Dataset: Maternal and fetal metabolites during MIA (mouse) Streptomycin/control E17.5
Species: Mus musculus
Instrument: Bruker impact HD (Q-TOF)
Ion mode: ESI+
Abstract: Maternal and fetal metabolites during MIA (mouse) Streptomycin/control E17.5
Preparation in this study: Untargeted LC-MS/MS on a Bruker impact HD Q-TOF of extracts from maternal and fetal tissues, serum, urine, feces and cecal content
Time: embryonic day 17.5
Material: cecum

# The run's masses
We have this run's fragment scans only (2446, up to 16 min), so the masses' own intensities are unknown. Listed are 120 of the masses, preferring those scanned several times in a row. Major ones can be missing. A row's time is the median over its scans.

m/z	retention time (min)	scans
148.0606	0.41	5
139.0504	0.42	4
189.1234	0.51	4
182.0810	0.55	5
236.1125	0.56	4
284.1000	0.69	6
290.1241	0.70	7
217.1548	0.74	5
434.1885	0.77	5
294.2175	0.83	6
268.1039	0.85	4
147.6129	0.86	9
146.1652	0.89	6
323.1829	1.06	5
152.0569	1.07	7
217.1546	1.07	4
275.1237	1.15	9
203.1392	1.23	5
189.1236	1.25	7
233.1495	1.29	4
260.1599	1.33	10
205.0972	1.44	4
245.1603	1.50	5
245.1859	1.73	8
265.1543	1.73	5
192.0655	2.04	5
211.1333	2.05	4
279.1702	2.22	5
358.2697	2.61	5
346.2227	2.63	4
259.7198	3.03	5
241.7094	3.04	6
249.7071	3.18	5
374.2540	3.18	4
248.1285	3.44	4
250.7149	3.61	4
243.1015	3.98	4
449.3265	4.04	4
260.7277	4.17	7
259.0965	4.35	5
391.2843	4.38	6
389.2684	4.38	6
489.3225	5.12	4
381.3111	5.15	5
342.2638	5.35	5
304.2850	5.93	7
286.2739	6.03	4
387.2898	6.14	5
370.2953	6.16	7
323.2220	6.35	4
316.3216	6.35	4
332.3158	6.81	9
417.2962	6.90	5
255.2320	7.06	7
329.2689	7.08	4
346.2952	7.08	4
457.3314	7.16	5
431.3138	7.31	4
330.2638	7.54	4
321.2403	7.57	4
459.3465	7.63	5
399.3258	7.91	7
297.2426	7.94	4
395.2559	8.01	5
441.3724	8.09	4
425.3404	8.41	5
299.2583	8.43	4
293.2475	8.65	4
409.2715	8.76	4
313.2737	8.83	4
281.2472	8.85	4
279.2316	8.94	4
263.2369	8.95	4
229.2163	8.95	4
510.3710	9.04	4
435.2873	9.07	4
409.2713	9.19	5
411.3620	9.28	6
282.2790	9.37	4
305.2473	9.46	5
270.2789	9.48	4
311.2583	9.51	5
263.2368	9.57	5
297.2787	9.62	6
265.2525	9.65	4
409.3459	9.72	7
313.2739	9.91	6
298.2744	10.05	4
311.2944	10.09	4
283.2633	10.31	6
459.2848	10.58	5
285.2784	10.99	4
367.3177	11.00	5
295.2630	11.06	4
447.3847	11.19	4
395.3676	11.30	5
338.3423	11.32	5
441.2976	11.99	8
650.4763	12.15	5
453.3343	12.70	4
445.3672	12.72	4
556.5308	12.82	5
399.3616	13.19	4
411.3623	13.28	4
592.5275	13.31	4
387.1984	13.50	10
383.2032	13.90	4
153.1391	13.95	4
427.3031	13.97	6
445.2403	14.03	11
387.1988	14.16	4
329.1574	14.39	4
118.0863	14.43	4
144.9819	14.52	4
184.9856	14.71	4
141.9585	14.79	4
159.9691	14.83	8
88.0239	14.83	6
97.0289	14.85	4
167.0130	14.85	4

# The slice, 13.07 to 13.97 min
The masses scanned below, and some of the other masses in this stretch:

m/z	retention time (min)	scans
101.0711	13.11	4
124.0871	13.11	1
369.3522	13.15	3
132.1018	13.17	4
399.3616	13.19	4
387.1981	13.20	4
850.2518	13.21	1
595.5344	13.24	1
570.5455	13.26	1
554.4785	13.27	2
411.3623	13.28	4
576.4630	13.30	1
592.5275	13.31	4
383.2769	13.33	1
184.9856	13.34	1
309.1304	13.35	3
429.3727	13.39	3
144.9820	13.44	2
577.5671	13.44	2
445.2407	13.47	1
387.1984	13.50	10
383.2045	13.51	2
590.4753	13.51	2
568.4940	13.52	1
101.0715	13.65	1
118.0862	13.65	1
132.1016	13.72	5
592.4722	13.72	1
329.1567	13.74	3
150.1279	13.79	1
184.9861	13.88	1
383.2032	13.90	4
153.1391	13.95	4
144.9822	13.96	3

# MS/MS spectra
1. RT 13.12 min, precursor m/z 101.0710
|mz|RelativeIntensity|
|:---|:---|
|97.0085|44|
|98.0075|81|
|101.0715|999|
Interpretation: Tentative composition C4H9N2O+.

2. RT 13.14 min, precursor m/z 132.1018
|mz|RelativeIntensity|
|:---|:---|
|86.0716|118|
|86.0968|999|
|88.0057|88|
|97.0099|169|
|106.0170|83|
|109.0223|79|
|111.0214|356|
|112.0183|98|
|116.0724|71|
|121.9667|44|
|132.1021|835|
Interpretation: Tentatively Leucine, CC(C)CC(N)C(=O)O or a related isomer (C6H13NO2, [M+H]+). (p = 0.58) Class: Carboxylic acids and derivatives. A better scan would help confirm this.

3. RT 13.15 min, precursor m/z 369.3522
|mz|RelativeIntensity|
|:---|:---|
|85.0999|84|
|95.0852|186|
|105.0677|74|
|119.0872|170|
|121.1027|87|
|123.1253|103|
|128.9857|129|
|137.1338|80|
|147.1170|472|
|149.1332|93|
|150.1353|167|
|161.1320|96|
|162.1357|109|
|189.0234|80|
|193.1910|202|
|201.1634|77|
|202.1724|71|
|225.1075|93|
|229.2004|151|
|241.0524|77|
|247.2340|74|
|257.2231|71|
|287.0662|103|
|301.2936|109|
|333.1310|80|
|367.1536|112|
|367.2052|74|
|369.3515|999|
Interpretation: Ion formula C27H45+; adduct and structure open. A better scan would help confirm this.

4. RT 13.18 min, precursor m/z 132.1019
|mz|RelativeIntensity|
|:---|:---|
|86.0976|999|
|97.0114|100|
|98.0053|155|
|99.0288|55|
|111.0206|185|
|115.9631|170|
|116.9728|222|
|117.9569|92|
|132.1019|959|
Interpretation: Ion formula C6H14NO2+; adduct and structure open. A better scan would help confirm this.

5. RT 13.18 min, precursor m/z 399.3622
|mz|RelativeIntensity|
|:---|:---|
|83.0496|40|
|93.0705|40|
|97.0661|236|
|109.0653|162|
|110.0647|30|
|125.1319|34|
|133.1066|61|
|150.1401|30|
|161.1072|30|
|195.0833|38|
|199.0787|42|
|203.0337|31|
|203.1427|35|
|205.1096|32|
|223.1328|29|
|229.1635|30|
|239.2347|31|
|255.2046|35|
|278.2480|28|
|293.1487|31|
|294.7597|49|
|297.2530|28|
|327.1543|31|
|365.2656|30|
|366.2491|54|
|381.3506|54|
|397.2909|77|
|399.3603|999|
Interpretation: Tentative composition C28H47O+.

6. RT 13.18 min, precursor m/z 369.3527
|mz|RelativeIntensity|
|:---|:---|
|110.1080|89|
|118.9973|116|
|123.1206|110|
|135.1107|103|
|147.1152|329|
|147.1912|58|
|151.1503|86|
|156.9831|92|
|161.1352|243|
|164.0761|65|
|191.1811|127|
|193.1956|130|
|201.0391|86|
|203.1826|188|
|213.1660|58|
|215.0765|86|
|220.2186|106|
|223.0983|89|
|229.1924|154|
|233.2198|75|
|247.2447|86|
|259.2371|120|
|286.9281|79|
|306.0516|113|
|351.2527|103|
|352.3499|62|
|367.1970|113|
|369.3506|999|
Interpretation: Tentative composition C27H45+. A better scan would help confirm this.

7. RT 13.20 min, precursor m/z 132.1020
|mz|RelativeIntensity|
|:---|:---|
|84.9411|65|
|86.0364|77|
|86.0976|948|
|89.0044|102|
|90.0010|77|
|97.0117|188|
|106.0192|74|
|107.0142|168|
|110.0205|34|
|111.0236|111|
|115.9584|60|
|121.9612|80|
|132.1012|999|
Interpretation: Ion formula C6H14NO2+; adduct and structure open. A better scan would help confirm this.

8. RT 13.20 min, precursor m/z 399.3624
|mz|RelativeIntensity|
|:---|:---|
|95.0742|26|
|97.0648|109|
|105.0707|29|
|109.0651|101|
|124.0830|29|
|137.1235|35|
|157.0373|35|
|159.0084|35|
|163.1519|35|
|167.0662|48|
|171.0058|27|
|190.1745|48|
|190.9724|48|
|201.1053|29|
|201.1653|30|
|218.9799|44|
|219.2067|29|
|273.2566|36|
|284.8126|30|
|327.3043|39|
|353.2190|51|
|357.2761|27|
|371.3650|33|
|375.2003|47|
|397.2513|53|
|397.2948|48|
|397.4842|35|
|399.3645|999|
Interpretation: Fragments: 327.3043 C24H39+, 109.0651 C7H9O+, 105.0707 C8H9+, 97.0648 C6H9O+. Tentative composition C28H47O+.

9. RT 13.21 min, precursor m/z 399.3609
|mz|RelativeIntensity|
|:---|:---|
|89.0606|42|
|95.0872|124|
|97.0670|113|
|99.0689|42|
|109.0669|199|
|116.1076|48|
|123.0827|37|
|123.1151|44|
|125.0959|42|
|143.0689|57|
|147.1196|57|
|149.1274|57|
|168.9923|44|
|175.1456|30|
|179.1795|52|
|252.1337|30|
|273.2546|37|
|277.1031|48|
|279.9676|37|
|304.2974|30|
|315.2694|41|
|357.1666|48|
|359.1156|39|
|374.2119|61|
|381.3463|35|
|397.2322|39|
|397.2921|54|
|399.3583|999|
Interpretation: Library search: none. No confident formula. Low-mass fragments fit 125.0959 C8H13O+, 116.1076 C6H14NO+.

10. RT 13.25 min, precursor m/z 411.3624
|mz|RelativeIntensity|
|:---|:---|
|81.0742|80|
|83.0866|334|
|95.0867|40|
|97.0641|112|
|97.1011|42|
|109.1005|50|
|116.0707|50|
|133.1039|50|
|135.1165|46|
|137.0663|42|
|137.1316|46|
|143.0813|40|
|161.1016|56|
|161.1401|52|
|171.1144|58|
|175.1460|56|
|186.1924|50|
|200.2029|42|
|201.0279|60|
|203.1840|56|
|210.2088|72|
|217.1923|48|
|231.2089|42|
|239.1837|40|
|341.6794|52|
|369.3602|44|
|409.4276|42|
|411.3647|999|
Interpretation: Tentative composition C29H47O+. Another ion of the same compound would help confirm this.

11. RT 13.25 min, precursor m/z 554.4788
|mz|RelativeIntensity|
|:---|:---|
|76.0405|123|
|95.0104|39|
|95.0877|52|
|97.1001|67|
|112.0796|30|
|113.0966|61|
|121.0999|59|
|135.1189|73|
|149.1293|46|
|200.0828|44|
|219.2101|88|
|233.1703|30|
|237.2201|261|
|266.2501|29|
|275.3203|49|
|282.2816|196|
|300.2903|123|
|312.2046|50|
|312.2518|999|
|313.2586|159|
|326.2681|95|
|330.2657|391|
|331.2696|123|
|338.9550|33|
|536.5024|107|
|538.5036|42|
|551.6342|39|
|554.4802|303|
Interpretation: Tentative composition C33H64NO5+. A better scan would help confirm this.

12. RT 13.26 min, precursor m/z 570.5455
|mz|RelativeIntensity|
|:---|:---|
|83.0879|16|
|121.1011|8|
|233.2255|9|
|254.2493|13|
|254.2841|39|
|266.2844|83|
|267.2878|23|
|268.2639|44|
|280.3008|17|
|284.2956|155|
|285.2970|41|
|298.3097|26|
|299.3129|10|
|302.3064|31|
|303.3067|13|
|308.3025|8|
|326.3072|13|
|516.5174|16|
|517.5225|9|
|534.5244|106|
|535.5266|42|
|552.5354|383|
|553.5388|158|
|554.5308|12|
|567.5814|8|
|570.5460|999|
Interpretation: Assigned ions: 552.5354 C35H70NO3+, 534.5244 C35H68NO2+, 284.2956 C18H38NO+, 266.2844 C18H36N+. A weak lead: Cer 35:0;O3, C35H71NO4, [M+H]+. (p = 0.51)

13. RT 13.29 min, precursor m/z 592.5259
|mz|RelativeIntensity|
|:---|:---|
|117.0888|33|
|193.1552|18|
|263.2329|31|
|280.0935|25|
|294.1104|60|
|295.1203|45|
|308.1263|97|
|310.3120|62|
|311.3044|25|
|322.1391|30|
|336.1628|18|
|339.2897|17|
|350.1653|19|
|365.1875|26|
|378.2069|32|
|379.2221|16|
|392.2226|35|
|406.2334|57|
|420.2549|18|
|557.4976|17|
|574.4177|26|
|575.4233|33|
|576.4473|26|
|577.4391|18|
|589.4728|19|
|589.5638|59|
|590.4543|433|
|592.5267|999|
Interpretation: Elutes with scan 12, and together they fit one molecule, C35H71NO4, as [M+H]+ there and [M+Na]+ here. The ion is then C35H71NNaO4+.

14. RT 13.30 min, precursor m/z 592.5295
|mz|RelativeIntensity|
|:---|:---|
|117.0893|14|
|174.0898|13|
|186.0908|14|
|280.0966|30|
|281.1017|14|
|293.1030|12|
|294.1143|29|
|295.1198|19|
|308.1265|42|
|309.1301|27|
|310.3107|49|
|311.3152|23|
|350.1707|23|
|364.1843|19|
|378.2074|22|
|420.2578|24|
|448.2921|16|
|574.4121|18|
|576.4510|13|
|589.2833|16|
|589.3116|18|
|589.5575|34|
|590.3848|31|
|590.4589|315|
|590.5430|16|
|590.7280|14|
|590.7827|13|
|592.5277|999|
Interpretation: Appears at about the same time as scan 12, and the two masses fit one molecule, C35H71NO4, as [M+H]+ there and [M+Na]+ here. The ion is then C35H71NNaO4+.

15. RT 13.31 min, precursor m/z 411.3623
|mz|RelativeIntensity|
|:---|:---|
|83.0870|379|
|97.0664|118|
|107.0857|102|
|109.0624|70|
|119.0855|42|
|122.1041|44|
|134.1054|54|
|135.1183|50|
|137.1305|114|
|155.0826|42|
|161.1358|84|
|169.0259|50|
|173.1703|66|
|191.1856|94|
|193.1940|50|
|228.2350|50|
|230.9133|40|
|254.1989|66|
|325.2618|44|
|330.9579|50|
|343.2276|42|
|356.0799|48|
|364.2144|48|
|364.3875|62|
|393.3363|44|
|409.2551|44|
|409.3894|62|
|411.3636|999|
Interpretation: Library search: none. No confident formula. Low-mass fragments fit 119.0855 C9H11+, 107.0857 C8H11+.

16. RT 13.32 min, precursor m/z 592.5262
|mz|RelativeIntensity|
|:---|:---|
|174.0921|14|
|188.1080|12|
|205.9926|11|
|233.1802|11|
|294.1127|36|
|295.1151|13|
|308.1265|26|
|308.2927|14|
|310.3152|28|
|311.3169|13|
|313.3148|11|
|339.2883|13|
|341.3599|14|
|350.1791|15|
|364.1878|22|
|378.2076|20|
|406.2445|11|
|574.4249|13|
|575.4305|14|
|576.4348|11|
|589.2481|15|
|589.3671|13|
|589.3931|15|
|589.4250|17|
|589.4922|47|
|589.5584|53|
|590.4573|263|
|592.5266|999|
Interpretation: Comes out with scan 12, and the two masses fit one molecule, C35H71NO4, as [M+H]+ there and [M+Na]+ here. So this ion is probably C35H71NNaO4+.

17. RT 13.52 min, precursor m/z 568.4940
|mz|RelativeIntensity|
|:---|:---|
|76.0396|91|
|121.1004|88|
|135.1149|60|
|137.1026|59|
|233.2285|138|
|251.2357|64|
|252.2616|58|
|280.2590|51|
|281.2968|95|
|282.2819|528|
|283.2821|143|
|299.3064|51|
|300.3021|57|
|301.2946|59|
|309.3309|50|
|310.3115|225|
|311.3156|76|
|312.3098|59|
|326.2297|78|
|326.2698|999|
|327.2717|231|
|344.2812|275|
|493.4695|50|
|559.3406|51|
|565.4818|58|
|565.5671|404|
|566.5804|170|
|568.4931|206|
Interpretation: Ion formula C34H66NO5+; adduct and structure open. A better scan would help confirm this.

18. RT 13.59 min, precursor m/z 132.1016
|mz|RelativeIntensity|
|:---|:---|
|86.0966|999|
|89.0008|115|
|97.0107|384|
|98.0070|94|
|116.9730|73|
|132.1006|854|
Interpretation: Likely formula C6H13NO2 ([M+H]+, ion C6H14NO2+). (p = 0.94). Class: Carboxylic acids and derivatives.
Chance of each structure for C6H13NO2 [M+H]+: Leucine, CC(C)CC(N)C(=O)O (0.36); Isoleucine, CCC(C)C(N)C(=O)O (0.03); other (0.61)

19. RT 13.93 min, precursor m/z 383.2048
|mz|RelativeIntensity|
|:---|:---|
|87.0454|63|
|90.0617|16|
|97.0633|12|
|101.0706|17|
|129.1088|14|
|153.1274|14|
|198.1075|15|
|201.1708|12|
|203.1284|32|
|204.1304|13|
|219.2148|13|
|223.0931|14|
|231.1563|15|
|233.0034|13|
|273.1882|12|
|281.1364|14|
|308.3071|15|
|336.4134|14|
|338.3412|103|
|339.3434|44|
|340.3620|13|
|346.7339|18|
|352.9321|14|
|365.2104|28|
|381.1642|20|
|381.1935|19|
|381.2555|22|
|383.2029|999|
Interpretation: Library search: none. No confident formula. Low-mass fragments fit 153.1274 C10H17O+, 101.0706 C4H9N2O+.

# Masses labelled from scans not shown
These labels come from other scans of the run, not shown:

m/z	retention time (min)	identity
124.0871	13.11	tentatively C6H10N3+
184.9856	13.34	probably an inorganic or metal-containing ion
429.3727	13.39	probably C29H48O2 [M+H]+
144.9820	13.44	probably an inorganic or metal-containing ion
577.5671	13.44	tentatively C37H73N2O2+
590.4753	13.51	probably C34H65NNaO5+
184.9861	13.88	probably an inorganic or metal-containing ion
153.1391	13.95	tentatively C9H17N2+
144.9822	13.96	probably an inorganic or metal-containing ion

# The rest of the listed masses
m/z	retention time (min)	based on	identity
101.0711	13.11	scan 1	tentatively C4H9N2O+
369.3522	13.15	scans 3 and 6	probably C27H45+
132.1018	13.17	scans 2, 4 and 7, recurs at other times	tentatively Leucine or an isomer, C6H13NO2 [M+H]+ (perhaps background, or a peak's tail)
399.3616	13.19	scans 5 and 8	tentatively C28H47O+
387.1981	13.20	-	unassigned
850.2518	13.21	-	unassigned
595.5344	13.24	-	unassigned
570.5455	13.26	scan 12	tentatively Cer 35:0;O3, C35H71NO4 [M+H]+
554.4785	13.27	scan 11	tentatively C33H64NO5+
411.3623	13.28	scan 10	tentatively C29H47O+
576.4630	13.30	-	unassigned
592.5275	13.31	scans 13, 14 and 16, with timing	probably [M+Na]+ of the molecule that gives 570.5455 (tentatively Cer 35:0;O3)
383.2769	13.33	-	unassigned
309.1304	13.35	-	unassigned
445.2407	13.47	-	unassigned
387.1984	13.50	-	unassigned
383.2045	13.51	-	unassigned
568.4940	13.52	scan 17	probably C34H66NO5+
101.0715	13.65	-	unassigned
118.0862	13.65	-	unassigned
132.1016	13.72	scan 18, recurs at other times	probably C6H13NO2 [M+H]+ (perhaps background, or a peak's tail)
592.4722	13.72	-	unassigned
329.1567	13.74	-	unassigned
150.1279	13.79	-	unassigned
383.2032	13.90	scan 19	unassigned

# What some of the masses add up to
- At 13.26 min, 2 masses probably come from one molecule, tentatively Cer 35:0;O3 (C35H71NO4): 570.5455 [M+H]+ and 592.5275 [M+Na]+.